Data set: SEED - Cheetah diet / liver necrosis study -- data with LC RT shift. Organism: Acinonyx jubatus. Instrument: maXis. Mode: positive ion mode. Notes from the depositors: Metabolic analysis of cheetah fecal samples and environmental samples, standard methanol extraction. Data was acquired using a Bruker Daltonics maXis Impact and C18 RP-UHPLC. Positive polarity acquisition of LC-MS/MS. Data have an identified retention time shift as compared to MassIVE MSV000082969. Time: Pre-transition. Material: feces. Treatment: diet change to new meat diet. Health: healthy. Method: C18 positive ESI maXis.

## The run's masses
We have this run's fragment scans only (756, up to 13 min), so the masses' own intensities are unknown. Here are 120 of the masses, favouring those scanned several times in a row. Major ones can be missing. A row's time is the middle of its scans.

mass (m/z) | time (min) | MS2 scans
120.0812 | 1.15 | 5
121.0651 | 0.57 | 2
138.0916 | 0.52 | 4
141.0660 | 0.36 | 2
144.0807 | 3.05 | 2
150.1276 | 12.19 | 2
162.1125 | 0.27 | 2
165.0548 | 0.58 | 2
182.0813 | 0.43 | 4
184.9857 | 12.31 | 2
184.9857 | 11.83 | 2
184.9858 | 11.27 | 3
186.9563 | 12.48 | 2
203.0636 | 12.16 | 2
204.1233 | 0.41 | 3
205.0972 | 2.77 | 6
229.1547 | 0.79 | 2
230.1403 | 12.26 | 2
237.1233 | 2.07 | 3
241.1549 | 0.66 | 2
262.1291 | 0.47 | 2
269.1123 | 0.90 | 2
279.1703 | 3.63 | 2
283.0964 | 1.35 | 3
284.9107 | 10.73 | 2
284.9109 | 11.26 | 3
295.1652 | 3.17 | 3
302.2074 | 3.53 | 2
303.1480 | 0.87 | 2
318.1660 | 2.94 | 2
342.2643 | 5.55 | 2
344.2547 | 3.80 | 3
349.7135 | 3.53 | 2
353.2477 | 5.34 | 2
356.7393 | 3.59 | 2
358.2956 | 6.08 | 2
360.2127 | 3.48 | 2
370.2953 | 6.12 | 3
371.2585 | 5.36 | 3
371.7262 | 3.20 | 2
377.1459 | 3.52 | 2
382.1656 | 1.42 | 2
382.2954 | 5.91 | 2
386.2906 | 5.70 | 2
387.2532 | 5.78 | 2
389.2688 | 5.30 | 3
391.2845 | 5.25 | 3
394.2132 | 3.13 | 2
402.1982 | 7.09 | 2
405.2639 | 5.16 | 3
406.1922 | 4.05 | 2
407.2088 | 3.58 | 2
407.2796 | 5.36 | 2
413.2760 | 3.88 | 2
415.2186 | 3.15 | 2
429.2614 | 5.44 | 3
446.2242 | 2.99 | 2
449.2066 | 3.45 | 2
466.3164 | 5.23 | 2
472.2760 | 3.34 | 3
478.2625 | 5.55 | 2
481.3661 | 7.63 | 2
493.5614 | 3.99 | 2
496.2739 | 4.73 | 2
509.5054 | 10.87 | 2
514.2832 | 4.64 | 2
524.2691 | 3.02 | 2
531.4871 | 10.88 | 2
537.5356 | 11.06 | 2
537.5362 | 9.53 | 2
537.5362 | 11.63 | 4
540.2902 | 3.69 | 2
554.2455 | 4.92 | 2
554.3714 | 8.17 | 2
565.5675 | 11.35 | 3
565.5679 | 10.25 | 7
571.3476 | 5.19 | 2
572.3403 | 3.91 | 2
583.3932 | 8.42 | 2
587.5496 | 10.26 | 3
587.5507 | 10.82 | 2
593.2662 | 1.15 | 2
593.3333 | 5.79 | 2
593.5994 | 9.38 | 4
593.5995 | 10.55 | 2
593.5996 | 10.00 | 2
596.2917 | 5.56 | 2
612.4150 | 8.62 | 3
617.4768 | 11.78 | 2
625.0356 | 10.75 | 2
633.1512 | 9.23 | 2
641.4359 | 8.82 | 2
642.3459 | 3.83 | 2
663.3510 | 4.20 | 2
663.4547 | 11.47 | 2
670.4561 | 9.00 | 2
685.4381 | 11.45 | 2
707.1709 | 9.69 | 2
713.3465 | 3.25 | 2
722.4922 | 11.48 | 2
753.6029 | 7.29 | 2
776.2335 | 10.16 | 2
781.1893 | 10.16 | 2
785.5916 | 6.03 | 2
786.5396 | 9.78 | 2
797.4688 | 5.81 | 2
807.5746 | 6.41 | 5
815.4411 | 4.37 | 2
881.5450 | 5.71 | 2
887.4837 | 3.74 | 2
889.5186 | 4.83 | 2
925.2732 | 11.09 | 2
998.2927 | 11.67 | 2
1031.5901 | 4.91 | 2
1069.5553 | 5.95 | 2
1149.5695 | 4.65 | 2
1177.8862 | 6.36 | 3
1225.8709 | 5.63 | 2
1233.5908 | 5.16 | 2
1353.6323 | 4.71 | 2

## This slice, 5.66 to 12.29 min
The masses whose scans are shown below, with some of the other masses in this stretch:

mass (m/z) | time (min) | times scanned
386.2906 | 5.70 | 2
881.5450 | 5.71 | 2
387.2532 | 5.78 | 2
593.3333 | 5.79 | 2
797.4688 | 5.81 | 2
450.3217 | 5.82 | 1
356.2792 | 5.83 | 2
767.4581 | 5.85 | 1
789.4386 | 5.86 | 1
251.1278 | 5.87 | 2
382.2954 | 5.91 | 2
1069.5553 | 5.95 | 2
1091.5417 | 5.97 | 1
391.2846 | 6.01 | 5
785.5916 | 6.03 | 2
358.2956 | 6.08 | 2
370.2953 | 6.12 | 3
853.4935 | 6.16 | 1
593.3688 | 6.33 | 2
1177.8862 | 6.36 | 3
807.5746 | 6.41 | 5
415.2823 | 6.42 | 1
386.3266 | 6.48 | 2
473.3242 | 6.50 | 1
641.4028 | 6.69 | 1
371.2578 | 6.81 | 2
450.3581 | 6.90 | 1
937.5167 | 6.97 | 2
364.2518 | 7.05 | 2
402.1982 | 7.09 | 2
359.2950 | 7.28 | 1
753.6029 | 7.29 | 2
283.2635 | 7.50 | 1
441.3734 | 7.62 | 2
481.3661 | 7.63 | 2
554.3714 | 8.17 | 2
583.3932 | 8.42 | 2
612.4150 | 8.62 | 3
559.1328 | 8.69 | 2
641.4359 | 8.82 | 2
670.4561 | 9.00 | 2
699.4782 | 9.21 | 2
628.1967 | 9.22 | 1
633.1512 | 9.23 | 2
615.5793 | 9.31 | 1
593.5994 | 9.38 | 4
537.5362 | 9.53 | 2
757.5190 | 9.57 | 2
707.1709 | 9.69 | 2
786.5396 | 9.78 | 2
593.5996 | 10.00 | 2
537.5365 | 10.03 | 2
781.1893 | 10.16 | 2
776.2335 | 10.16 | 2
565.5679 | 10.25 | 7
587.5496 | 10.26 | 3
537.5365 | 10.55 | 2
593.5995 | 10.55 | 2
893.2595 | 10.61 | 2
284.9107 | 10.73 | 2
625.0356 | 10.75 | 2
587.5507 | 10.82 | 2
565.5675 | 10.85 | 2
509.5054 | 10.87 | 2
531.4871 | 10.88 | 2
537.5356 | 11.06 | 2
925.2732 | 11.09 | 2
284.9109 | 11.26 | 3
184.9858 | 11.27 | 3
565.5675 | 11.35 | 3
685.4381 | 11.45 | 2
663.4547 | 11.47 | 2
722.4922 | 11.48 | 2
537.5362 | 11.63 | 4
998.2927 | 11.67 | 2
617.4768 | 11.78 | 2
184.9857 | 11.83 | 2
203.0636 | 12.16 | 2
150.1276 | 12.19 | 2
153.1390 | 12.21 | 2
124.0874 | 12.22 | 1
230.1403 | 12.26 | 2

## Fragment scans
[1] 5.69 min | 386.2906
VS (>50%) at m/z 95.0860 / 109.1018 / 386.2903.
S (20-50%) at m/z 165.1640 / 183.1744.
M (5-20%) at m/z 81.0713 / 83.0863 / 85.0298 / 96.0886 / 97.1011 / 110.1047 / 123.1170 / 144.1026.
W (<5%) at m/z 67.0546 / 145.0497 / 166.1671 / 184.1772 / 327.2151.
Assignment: Ion C21H40NO5+, likely [M+H]+ of C21H39NO5; structure open. Estimated probability 0.85.
Assigned peaks: 386.2903: precursor; 183.1744: C12H23O+; 165.1640: C12H21+; 145.0497: C6H9O4+; 144.1026: C7H14NO2+; 123.1170: C9H15+; 109.1018: C8H13+; 97.1011: C7H13+; 95.0860: C7H11+; 83.0863: C6H11+; 67.0546: C5H7+

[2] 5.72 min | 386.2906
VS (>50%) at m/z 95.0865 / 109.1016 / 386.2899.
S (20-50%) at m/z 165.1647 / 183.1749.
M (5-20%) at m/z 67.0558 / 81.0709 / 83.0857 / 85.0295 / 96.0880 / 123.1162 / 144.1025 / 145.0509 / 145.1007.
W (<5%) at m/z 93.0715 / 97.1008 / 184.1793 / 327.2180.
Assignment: Ion C21H40NO5+, likely [M+H]+ of C21H39NO5; structure open. Estimated probability 0.84.
Assigned peaks: 386.2899: precursor; 327.2180: C18H31O5+; 183.1749: C12H23O+; 165.1647: C12H21+; 145.1007: C11H13+; 144.1025: C7H14NO2+; 123.1162: C9H15+; 109.1016: C8H13+; 97.1008: C7H13+; 95.0865: C7H11+; 85.0295: C4H5O2+; 83.0857: C6H11+; 81.0709: C6H9+

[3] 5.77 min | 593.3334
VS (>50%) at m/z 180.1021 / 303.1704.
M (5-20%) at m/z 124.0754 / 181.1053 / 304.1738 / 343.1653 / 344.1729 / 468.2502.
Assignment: Tentatively Urobilinogen, CCC1=C(C)C(Cc2[nH]c(Cc3[nH]c(CC4NC(=O)C(C)=C4CC)c(C)c3CCC(=O)O)c(CCC(=O)O)c2C)NC1=O (C33H44N4O6, [M+H]+). Estimated probability 0.65.
Assigned peaks: 468.2502: C26H34N3O5+; 343.1653: C19H23N2O4+; 303.1704: C17H23N2O3+; 180.1021: C10H14NO2+; 124.0754: C7H10NO+
Possible structures for C33H44N4O6 [M+H]+ (probability): 65% Urobilinogen, CCC1=C(C)C(Cc2[nH]c(Cc3[nH]c(CC4NC(=O)C(C)=C4CC)c(C)c3CCC(=O)O)c(CCC(=O)O)c2C)NC1=O; 6% CCC1=C(C)C(Cc2[nH]c(Cc3[nH]c(CC4NC(=O)C(CC)=C4C)c(C)c3CCC(=O)O)c(CCC(=O)O)c2C)NC1=O; 29% other

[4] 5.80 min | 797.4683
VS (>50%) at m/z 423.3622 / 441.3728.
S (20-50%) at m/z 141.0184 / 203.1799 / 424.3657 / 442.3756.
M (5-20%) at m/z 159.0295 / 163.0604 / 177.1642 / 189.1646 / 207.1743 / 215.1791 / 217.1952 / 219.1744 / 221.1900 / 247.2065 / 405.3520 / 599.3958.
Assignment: Tentatively Soyasaponin III, CC1(C)CC(O)C2(C)CCC3(C)C(=CCC4C5(C)CCC(OC6OC(C(=O)O)C(O)C(O)C6OC6OC(CO)C(O)C(O)C6O)C(C)(CO)C5CCC43C)C2C1 or a related isomer (C42H68O14, [M+H]+). Estimated probability 0.69.
Assigned peaks: 599.3958: C36H55O7+; 441.3728: C30H49O2+; 423.3622: C30H47O+; 405.3520: C30H45+; 247.2065: C17H27O+; 221.1900: C15H25O+; 219.1744: C15H23O+; 217.1952: C16H25+; 215.1791: C16H23+; 207.1743: C14H23O+; 203.1799: C15H23+; 189.1646: C14H21+; 177.1642: C13H21+; 163.0604: C6H11O5+; 159.0295: C6H7O5+; 141.0184: C6H5O4+

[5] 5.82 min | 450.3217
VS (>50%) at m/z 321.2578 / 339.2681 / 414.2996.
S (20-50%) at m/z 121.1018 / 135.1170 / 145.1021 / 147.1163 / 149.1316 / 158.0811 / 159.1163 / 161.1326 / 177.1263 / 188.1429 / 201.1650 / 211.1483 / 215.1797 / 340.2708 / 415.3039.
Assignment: The ion is C26H44NO5+. Estimated probability 1.00.
Assigned peaks: 339.2681: C24H35O+; 321.2578: C24H33+; 215.1797: C16H23+; 211.1483: C16H19+; 201.1650: C15H21+; 188.1429: C13H18N+; 161.1326: C12H17+; 159.1163: C12H15+; 158.0811: C7H12NO3+; 147.1163: C11H15+; 145.1021: C11H13+; 135.1170: C10H15+; 121.1018: C9H13+

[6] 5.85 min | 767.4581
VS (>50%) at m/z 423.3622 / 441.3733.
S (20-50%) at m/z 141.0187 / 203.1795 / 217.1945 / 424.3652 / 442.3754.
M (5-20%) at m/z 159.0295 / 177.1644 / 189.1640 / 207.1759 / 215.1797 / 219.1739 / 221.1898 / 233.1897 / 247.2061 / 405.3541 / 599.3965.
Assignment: [M+H]+ of C41H66O13; probably Soyasaponin IV, CC1(C)CC(O)C2(C)CCC3(C)C(=CCC4C5(C)CCC(OC6OC(C(=O)O)C(O)C(O)C6OC6OCC(O)C(O)C6O)C(C)(CO)C5CCC43C)C2C1 or a near isomer. Estimated probability 0.85.
Assigned peaks: 599.3965: C36H55O7+; 441.3733: C30H49O2+; 423.3622: C30H47O+; 247.2061: C17H27O+; 233.1897: C16H25O+; 221.1898: C15H25O+; 219.1739: C15H23O+; 217.1945: C16H25+; 215.1797: C16H23+; 203.1795: C15H23+; 189.1640: C14H21+; 177.1644: C13H21+; 159.0295: C6H7O5+; 141.0187: C6H5O4+
Possible structures for C41H66O13 [M+H]+ (probability): 31% Soyasaponin IV, CC1(C)CC(O)C2(C)CCC3(C)C(=CCC4C5(C)CCC(OC6OC(C(=O)O)C(O)C(O)C6OC6OCC(O)C(O)C6O)C(C)(CO)C5CCC43C)C2C1; 5% CC1(C)CC(O)C2(C)CCC3(C)C(=CCC4C5(C)CCC(OC6OC(C(=O)O)C(O)C(O)C6OC6OC(CO)C(O)C6O)C(C)(CO)C5CCC43C)C2C1; 64% other

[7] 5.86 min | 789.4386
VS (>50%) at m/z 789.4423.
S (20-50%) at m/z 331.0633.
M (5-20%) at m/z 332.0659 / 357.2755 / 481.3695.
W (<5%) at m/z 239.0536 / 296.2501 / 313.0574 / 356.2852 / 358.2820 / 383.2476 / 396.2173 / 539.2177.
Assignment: Elutes with scan 6, and the two masses fit one molecule, C41H66O13, as [M+H]+ there and [M+Na]+ here. [M+Na]+ of C41H66O13; probably Soyasaponin IV, CC1(C)CC(O)C2(C)CCC3(C)C(=CCC4C5(C)CCC(OC6OC(C(=O)O)C(O)C(O)C6OC6OCC(O)C(O)C6O)C(C)(CO)C5CCC43C)C2C1 or a near isomer. Estimated probability 0.76.
Assigned peaks: 789.4423: precursor; 481.3695: C32H49O3+; 331.0633: C11H16NaO10+; 239.0536: C9H12NaO6+
Possible structures for C41H66O13 [M+Na]+ (probability): 22% Soyasaponin IV, CC1(C)CC(O)C2(C)CCC3(C)C(=CCC4C5(C)CCC(OC6OC(C(=O)O)C(O)C(O)C6OC6OCC(O)C(O)C6O)C(C)(CO)C5CCC43C)C2C1; 78% other

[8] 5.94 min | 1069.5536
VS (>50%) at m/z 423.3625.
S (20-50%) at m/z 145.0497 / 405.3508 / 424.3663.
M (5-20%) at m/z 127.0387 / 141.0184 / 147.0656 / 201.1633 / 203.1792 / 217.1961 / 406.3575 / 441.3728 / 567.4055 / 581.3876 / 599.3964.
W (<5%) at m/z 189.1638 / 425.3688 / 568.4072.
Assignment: [M+H]+ of C54H84O21; probably Soyasaponin bg, CC1=C(O)C(=O)CC(OC2CC(C)(C)CC3C4=CCC5C6(C)CCC(OC7OC(C(=O)O)C(O)C(O)C7OC7OC(CO)C(O)C(O)C7OC7OC(C)C(O)C(O)C7O)C(C)(CO)C6CCC5(C)C4(C)CCC23C)O1 or a near isomer. Estimated probability 0.72.
Assigned peaks: 599.3964: C36H55O7+; 441.3728: C30H49O2+; 423.3625: C30H47O+; 217.1961: C16H25+; 203.1792: C15H23+; 201.1633: C15H21+; 189.1638: C14H21+; 147.0656: C6H11O4+; 145.0497: C6H9O4+; 141.0184: C6H5O4+; 127.0387: C6H7O3+

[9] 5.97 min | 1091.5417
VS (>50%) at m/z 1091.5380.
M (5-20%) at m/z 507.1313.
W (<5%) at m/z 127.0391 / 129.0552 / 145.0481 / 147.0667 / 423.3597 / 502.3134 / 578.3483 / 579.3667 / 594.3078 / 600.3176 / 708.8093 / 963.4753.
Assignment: [M+Na]+ of C54H84O21; probably Soyasaponin bg, CC1=C(O)C(=O)CC(OC2CC(C)(C)CC3C4=CCC5C6(C)CCC(OC7OC(C(=O)O)C(O)C(O)C7OC7OC(CO)C(O)C(O)C7OC7OC(C)C(O)C(O)C7O)C(C)(CO)C6CCC5(C)C4(C)CCC23C)O1 or a near isomer. Estimated probability 0.75. Likely class: Prenol lipids. This scan alone may not settle the call.
Assigned peaks: 1091.5380: precursor; 507.1313: C18H28NaO15+; 423.3597: C28H48NaO+; 145.0481: C4H10NaO4+; 129.0552: C6H9O3+; 127.0391: C6H7O3+

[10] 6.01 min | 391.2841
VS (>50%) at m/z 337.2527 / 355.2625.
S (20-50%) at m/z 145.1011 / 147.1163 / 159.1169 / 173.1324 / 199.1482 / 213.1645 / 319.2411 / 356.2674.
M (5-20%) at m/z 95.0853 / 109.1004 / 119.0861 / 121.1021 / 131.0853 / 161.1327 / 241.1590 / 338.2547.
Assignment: The ion is C24H39O4+. Possibly formed in the source. Estimated probability 1.00.
Assigned peaks: 337.2527: C24H33O+; 213.1645: C16H21+; 199.1482: C15H19+; 173.1324: C13H17+; 161.1327: C12H17+; 159.1169: C12H15+; 147.1163: C11H15+; 145.1011: C11H13+; 131.0853: C10H11+; 121.1021: C9H13+; 119.0861: C9H11+; 109.1004: C8H13+; 95.0853: C7H11+

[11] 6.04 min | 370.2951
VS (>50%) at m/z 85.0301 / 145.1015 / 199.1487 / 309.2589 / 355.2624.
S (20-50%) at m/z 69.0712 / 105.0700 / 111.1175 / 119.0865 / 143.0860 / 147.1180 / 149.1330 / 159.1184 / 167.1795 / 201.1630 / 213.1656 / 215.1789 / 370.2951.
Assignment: Best ion formula, uncertain: C21H40NO4+.

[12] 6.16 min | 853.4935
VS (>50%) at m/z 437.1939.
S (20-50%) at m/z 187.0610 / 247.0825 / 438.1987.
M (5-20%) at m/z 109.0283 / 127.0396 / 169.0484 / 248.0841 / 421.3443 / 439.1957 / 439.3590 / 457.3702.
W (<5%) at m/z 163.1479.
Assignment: Ion C45H73O15+, likely [M+H]+ of C45H72O15; structure open.

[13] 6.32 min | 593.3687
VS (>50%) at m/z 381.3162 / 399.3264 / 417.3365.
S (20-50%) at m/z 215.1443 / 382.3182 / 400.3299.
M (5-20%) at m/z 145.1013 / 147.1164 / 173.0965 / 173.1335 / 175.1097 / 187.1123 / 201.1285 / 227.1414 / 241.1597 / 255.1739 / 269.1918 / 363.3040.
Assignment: Ion C33H53O9+, likely [M+H]+ of C33H52O9; structure open. Estimated probability 0.74.
Assigned peaks: 417.3365: C27H45O3+; 399.3264: C27H43O2+; 381.3162: C27H41O+; 255.1739: C18H23O+; 241.1597: C17H21O+; 215.1443: C15H19O+; 201.1285: C14H17O+; 187.1123: C13H15O+; 173.1335: C13H17+; 173.0965: C12H13O+; 147.1164: C11H15+; 145.1013: C11H13+

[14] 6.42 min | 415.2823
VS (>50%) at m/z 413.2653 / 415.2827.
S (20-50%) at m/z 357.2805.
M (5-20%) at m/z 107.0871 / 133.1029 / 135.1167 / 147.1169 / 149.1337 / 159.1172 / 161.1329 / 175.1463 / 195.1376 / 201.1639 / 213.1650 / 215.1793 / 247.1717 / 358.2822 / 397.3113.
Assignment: The ion is C24H40NaO4+. Possibly formed in the source.

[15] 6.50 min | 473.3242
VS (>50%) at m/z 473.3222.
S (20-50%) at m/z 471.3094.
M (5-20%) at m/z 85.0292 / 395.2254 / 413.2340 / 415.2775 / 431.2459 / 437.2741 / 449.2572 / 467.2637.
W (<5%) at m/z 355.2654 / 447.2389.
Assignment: The ion is C27H46NaO5+. This scan alone may not settle the call.

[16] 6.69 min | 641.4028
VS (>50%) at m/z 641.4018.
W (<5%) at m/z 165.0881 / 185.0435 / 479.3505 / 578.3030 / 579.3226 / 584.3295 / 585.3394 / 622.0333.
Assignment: Ion C36H58NaO8+, likely [M+Na]+ of C36H58O8; structure open.

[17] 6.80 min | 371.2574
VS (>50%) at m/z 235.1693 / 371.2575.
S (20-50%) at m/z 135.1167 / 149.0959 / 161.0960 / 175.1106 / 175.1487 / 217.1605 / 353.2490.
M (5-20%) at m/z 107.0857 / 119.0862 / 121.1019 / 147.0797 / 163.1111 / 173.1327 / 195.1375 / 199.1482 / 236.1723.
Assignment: [M+H]+ of C24H34O3, probably 3-oxochola-4,6-dien-24-oate, CC(CCC(=O)O)C1CCC2C3C=CC4=CC(=O)CCC4(C)C3CCC12C. Estimated probability 0.85.
Assigned peaks: 371.2575: precursor; 353.2490: C24H33O2+; 235.1693: C15H23O2+; 199.1482: C15H19+; 195.1375: C12H19O2+; 175.1487: C13H19+; 173.1327: C13H17+; 163.1111: C11H15O+; 161.0960: C11H13O+; 149.0959: C10H13O+; 147.0797: C10H11O+; 135.1167: C10H15+; 121.1019: C9H13+; 119.0862: C9H11+; 107.0857: C8H11+
Possible structures for C24H34O3 [M+H]+ (probability): 85% 3-oxochola-4,6-dien-24-oate, CC(CCC(=O)O)C1CCC2C3C=CC4=CC(=O)CCC4(C)C3CCC12C; 3% C=CCC1CC2=CC(=O)CCC2(C)C2CCC3(C)C(CC(=O)O)CCC3C12; 12% other

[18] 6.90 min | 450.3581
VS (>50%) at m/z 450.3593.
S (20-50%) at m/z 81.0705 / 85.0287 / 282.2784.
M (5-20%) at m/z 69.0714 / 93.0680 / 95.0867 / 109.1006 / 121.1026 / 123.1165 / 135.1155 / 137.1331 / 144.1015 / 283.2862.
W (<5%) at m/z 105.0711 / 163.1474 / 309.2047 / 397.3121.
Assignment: Best ion formula, uncertain: C27H48NO4+. Estimated probability 0.59.
Assigned peaks: 450.3593: precursor; 163.1474: C12H19+; 144.1015: C7H14NO2+; 137.1331: C10H17+; 123.1165: C9H15+; 109.1006: C8H13+; 95.0867: C7H11+; 85.0287: C4H5O2+; 81.0705: C6H9+

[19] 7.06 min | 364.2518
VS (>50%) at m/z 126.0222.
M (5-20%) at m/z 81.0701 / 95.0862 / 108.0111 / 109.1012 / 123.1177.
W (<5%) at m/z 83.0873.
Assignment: [M+H]+ of Tau-C16:0 (C18H37NO4S); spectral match. CCCCCCCCCCCCCCCC(=O)NCCS(=O)(=O)O Chain isomers are possible.
Assigned peaks: 126.0222: C2H8NO3S+; 123.1177: C9H15+; 109.1012: C8H13+; 108.0111: C2H6NO2S+; 95.0862: C7H11+; 81.0701: C6H9+

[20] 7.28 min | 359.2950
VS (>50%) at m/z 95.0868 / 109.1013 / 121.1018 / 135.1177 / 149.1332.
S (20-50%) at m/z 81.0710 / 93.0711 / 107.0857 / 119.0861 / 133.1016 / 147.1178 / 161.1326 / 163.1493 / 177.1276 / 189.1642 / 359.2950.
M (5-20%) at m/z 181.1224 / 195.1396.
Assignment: Tentatively Lithocholic acid, CC(CCC(=O)O)C1CCC2C3CCC4CC(O)CCC4(C)C3CCC12C (C24H40O3, [M+H-H2O]+). Estimated probability 0.60.
Assigned peaks: 359.2950: precursor; 189.1642: C14H21+; 181.1224: C11H17O2+; 177.1276: C12H17O+; 163.1493: C12H19+; 161.1326: C12H17+; 149.1332: C11H17+; 147.1178: C11H15+; 135.1177: C10H15+; 133.1016: C10H13+; 121.1018: C9H13+; 119.0861: C9H11+; 109.1013: C8H13+; 107.0857: C8H11+
Possible structures for C24H40O3 [M+H-H2O]+ (probability): 60% Lithocholic acid, CC(CCC(=O)O)C1CCC2C3CCC4CC(O)CCC4(C)C3CCC12C; 4% CC(CCC(=O)O)C1CCC2C3CCC4CCCC(O)C4(C)C3CCC12C; 3% 7alpha-Hydroxy-5beta-cholan-24-oic Acid, CC(CCC(=O)O)C1CCC2C3C(O)CC4CCCCC4(C)C3CCC12C; 33% other

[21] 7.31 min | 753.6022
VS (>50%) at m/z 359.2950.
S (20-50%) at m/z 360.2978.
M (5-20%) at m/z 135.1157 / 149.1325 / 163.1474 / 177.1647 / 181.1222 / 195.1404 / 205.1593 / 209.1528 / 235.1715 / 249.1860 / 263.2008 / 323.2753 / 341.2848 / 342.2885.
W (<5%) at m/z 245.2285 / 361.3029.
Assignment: Elutes with scan 20, and together they fit one molecule, C24H40O3, as [M+H-H2O]+ there and [2M+H]+ here. So this ion is probably C48H81O6+.
Assigned peaks: 359.2950: C24H39O2+; 341.2848: C24H37O+; 263.2008: C17H27O2+; 249.1860: C16H25O2+; 205.1593: C14H21O+; 181.1222: C11H17O2+; 177.1647: C13H21+; 163.1474: C12H19+; 149.1325: C11H17+

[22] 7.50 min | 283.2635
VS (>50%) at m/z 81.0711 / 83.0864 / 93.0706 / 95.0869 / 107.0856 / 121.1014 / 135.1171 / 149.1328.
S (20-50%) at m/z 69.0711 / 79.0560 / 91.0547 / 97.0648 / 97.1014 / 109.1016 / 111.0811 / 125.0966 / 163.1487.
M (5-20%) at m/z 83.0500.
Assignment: Ion C18H35O2+, likely [M+H]+ of C18H34O2; structure open. Estimated probability 0.86.
Assigned peaks: 149.1328: C11H17+; 135.1171: C10H15+; 125.0966: C8H13O+; 121.1014: C9H13+; 111.0811: C7H11O+; 109.1016: C8H13+; 107.0856: C8H11+; 97.1014: C7H13+; 97.0648: C6H9O+; 93.0706: C7H9+; 91.0547: C7H7+; 83.0864: C6H11+; 83.0500: C5H7O+

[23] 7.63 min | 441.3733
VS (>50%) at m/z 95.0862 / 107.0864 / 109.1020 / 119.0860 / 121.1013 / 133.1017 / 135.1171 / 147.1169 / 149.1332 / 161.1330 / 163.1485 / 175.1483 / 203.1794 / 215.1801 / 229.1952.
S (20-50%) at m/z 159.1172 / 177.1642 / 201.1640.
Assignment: C30H48O2, seen as [M+H]+. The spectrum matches Soyaspongenol C, CC1(C)C=CC2(C)CCC3(C)C(=CCC4C5(C)CCC(O)C(C)(CO)C5CCC43C)C2C1 (MSI level 2).
Assigned peaks: 229.1952: C17H25+; 215.1801: C16H23+; 203.1794: C15H23+; 201.1640: C15H21+; 177.1642: C13H21+; 175.1483: C13H19+; 163.1485: C12H19+; 161.1330: C12H17+; 159.1172: C12H15+; 149.1332: C11H17+; 147.1169: C11H15+; 135.1171: C10H15+; 133.1017: C10H13+; 121.1013: C9H13+; 119.0860: C9H11+; 109.1020: C8H13+; 107.0864: C8H11+; 95.0862: C7H11+

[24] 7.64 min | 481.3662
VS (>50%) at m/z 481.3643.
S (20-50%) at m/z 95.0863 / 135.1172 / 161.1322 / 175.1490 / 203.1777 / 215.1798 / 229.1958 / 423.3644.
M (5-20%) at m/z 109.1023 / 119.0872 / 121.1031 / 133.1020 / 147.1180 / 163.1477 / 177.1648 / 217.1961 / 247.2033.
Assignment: Ion C30H50NaO3+, likely [M+Na]+ of C30H50O3; structure open. Estimated probability 0.84.
Assigned peaks: 481.3643: precursor; 247.2033: C15H28NaO+; 229.1958: C17H25+; 217.1961: C16H25+; 215.1798: C16H23+; 177.1648: C13H21+; 175.1490: C13H19+; 163.1477: C12H19+; 161.1322: C12H17+; 147.1180: C11H15+; 135.1172: C10H15+; 133.1020: C10H13+; 109.1023: C8H13+; 95.0863: C7H11+

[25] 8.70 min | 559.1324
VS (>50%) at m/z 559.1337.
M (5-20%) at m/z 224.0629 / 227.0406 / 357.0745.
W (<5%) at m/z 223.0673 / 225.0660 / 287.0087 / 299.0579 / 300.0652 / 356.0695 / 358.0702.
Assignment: Likely siloxane background ion. This scan alone may not settle the call. Estimated probability 0.93.

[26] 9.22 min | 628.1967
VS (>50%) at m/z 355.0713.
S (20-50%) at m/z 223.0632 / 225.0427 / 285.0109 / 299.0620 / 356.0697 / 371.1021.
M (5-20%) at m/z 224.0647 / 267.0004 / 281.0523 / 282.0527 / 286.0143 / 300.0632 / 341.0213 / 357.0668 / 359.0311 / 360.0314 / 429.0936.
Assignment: No confident formula. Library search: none.

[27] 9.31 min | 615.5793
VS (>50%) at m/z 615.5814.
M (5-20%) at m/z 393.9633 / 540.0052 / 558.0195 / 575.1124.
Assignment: The ion is C38H76N2NaO2+. This ion alone may not settle the call.

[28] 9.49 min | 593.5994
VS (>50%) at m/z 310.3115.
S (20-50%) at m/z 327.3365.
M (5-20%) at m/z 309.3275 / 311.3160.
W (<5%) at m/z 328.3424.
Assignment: [M+H]+ of C38H76N2O2; probably CCCCCCCCCCCCCCCCCC(=O)NCCNC(=O)CCCCCCCCCCCCCCCCC or a near isomer. Estimated probability 0.75.
Assigned peaks: 327.3365: C20H43N2O+; 310.3115: C20H40NO+; 309.3275: C20H41N2+

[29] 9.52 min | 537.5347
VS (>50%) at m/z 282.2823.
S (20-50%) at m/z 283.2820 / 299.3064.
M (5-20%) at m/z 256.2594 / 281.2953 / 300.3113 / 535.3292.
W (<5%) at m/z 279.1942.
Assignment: The ion is C34H69N2O2+. This scan alone may not settle the call. Some main peaks are unassigned, so the spectrum may be mixed.

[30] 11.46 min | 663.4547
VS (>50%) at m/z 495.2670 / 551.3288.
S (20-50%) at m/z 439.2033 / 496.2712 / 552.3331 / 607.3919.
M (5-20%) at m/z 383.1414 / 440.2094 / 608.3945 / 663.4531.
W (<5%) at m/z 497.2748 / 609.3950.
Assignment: [M+H]+ of Tris(2,4-di-tert-butylphenyl)phosphate (C42H63O4P); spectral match. CC(C)(C)c1ccc(OP(=O)(Oc2ccc(C(C)(C)C)cc2C(C)(C)C)Oc2ccc(C(C)(C)C)cc2C(C)(C)C)c(C(C)(C)C)c1.
Assigned peaks: 663.4531: precursor; 607.3919: C38H56O4P+; 551.3288: C34H48O4P+; 495.2670: C30H40O4P+; 439.2033: C26H32O4P+; 383.1414: C22H24O4P+

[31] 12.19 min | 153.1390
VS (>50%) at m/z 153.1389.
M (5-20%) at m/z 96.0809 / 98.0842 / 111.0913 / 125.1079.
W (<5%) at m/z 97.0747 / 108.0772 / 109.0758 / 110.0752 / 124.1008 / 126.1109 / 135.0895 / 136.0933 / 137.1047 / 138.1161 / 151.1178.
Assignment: The ion is C9H17N2+. Estimated probability 1.00.
Assigned peaks: 153.1389: precursor; 125.1079: C7H13N2+; 111.0913: C6H11N2+; 109.0758: C6H9N2+; 96.0809: C6H10N+

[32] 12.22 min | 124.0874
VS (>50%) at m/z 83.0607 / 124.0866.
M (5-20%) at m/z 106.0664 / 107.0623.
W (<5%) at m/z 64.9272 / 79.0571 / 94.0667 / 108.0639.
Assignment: The ion is C6H10N3+. Possibly formed in the source. Estimated probability 1.00.
Assigned peaks: 124.0866: precursor; 83.0607: C4H7N2+

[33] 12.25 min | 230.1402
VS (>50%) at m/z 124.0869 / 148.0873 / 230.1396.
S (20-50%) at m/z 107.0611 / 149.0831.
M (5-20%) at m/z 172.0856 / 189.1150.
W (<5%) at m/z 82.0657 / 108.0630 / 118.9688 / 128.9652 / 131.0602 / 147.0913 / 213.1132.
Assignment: The ion is C12H16N5+. Estimated probability 1.00.
Assigned peaks: 230.1396: precursor; 213.1132: C12H13N4+; 149.0831: C7H9N4+; 148.0873: C8H10N3+; 147.0913: C9H11N2+; 131.0602: C8H7N2+; 124.0869: C6H10N3+; 107.0611: C6H7N2+; 82.0657: C5H8N+

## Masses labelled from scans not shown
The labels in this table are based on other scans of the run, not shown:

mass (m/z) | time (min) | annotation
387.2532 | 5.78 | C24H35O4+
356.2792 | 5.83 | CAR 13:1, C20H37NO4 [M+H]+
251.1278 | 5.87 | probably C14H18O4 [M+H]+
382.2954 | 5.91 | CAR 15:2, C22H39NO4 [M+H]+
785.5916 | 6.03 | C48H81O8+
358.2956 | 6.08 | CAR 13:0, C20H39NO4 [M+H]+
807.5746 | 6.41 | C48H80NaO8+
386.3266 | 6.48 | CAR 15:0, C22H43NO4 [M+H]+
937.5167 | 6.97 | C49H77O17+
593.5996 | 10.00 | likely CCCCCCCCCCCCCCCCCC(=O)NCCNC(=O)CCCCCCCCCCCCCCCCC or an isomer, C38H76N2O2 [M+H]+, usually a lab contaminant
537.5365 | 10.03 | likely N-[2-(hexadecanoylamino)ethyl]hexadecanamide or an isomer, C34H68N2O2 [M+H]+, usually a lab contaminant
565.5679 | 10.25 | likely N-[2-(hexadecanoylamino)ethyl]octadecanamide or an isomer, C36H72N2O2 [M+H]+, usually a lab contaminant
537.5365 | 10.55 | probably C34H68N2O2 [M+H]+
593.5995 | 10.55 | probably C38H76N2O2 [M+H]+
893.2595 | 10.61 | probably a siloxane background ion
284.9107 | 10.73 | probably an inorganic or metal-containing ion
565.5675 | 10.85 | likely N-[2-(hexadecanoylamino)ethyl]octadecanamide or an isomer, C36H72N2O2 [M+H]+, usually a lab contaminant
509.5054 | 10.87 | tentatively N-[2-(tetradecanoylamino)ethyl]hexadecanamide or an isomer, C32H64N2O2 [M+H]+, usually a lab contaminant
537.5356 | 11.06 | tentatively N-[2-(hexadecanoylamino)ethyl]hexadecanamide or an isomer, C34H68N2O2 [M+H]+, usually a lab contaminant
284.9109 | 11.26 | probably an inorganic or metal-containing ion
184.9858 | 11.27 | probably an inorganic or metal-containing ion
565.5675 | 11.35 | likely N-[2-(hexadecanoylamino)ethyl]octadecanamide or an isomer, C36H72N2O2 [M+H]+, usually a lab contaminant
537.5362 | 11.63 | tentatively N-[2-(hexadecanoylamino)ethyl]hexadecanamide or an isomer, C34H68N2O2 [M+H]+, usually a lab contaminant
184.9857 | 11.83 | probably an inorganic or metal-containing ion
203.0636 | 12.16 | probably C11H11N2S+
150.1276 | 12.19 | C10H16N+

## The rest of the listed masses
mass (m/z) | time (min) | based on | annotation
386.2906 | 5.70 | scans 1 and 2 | probably C21H39NO5 [M+H]+
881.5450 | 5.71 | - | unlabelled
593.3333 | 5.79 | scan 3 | tentatively Urobilinogen, C33H44N4O6 [M+H]+
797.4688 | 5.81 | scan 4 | tentatively Soyasaponin III or an isomer, C42H68O14 [M+H]+
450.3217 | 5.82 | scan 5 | C26H44NO5+
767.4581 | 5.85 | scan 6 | likely Soyasaponin IV or an isomer, C41H66O13 [M+H]+
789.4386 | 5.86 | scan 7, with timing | probably [M+Na]+ of the molecule that gives 767.4581 (likely Soyasaponin IV or an isomer)
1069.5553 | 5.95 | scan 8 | likely Soyasaponin bg or an isomer, C54H84O21 [M+H]+
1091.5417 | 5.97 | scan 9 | likely Soyasaponin bg or an isomer, C54H84O21 [M+Na]+
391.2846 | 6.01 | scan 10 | C24H39O4+
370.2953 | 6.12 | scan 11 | tentatively C21H40NO4+
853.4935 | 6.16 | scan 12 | probably C45H72O15 [M+H]+
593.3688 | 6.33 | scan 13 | probably C33H52O9 [M+H]+
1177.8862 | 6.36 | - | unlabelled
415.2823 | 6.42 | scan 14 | probably C24H40NaO4+
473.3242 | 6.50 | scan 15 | probably C27H46NaO5+
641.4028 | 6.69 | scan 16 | probably C36H58O8 [M+Na]+
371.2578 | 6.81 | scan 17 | likely 3-oxochola-4,6-dien-24-oate, C24H34O3 [M+H]+
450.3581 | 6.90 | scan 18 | tentatively C27H48NO4+
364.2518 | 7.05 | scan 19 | putatively Tau-C16:0 or an isomer, C18H37NO4S [M+H]+
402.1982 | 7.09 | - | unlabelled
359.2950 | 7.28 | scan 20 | tentatively Lithocholic acid, C24H40O3 [M+H-H2O]+
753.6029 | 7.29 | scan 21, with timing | probably [2M+H]+ of the molecule that gives 359.2950 (tentatively Lithocholic acid)
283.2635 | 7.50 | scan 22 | probably C18H34O2 [M+H]+
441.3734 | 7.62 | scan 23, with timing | putatively Soyaspongenol C, C30H48O2 [M+H]+, though it may just be [M+H-H2O]+ of the molecule that gives 481.3661 (C30H50O3)
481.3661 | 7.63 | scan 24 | probably C30H50O3 [M+Na]+
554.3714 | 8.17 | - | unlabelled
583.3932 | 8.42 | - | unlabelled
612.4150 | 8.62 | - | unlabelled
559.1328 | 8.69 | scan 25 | probably a siloxane background ion
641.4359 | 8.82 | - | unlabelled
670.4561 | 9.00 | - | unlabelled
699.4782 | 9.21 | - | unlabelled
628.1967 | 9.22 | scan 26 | unlabelled
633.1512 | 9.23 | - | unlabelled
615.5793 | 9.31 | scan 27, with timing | probably [M+Na]+ of the molecule that gives 593.5994 (C38H76N2O2), usually a lab contaminant
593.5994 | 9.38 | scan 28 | likely CCCCCCCCCCCCCCCCCC(=O)NCCNC(=O)CCCCCCCCCCCCCCCCC or an isomer, C38H76N2O2 [M+H]+, usually a lab contaminant
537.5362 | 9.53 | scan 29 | probably C34H69N2O2+ (the spectrum may be mixed)
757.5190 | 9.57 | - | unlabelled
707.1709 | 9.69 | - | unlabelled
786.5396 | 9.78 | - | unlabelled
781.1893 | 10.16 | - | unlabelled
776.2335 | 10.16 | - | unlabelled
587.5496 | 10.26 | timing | probably [M+Na]+ of the molecule that gives 565.5679 (likely N-[2-(hexadecanoylamino)ethyl]octadecanamide or an isomer), usually a lab contaminant
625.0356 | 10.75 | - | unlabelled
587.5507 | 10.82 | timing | probably [M+Na]+ of the molecule that gives 565.5675 (likely N-[2-(hexadecanoylamino)ethyl]octadecanamide or an isomer), usually a lab contaminant
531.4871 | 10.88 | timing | probably [M+Na]+ of the molecule that gives 509.5054 (C32H64N2O2), usually a lab contaminant
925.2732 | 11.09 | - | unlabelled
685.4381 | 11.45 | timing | probably [M+Na]+ of the molecule that gives 663.4547 (putatively Tris(2,4-di-tert-butylphenyl)phosphate), usually a lab contaminant
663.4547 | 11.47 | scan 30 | putatively Tris(2,4-di-tert-butylphenyl)phosphate, C42H63O4P [M+H]+, usually a lab contaminant
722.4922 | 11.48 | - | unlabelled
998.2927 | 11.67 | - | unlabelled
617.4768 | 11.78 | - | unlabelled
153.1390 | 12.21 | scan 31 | C9H17N2+
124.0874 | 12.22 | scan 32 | C6H10N3+
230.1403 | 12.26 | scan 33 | C12H16N5+

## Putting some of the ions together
- At 5.85 min, 2 masses probably come from one molecule, likely Soyasaponin IV or an isomer (C41H66O13): 767.4581 [M+H]+ and 789.4386 [M+Na]+.
- At 7.28 min, 2 masses probably come from one molecule, tentatively Lithocholic acid (C24H40O3): 359.2950 [M+H-H2O]+ and 753.6029 [2M+H]+.
- At 9.38 min, 2 masses probably come from one molecule, likely CCCCCCCCCCCCCCCCCC(=O)NCCNC(=O)CCCCCCCCCCCCCCCCC or an isomer (C38H76N2O2), usually a lab contaminant: 593.5994 [M+H]+ and 615.5793 [M+Na]+.
- At 10.25 min, 2 masses probably come from one molecule, likely N-[2-(hexadecanoylamino)ethyl]octadecanamide or an isomer (C36H72N2O2), usually a lab contaminant: 565.5679 [M+H]+ and 587.5496 [M+Na]+.
- At 10.85 min, 2 masses probably come from one molecule, likely N-[2-(hexadecanoylamino)ethyl]octadecanamide or an isomer (C36H72N2O2), usually a lab contaminant: 565.5675 [M+H]+ and 587.5507 [M+Na]+.
- At 10.87 min, 2 masses probably come from one molecule, tentatively N-[2-(tetradecanoylamino)ethyl]hexadecanamide or an isomer (C32H64N2O2), usually a lab contaminant: 509.5054 [M+H]+ and 531.4871 [M+Na]+.
- At 11.47 min, 2 masses probably come from one molecule, putatively Tris(2,4-di-tert-butylphenyl)phosphate (C42H63O4P), usually a lab contaminant: 663.4547 [M+H]+ and 685.4381 [M+Na]+.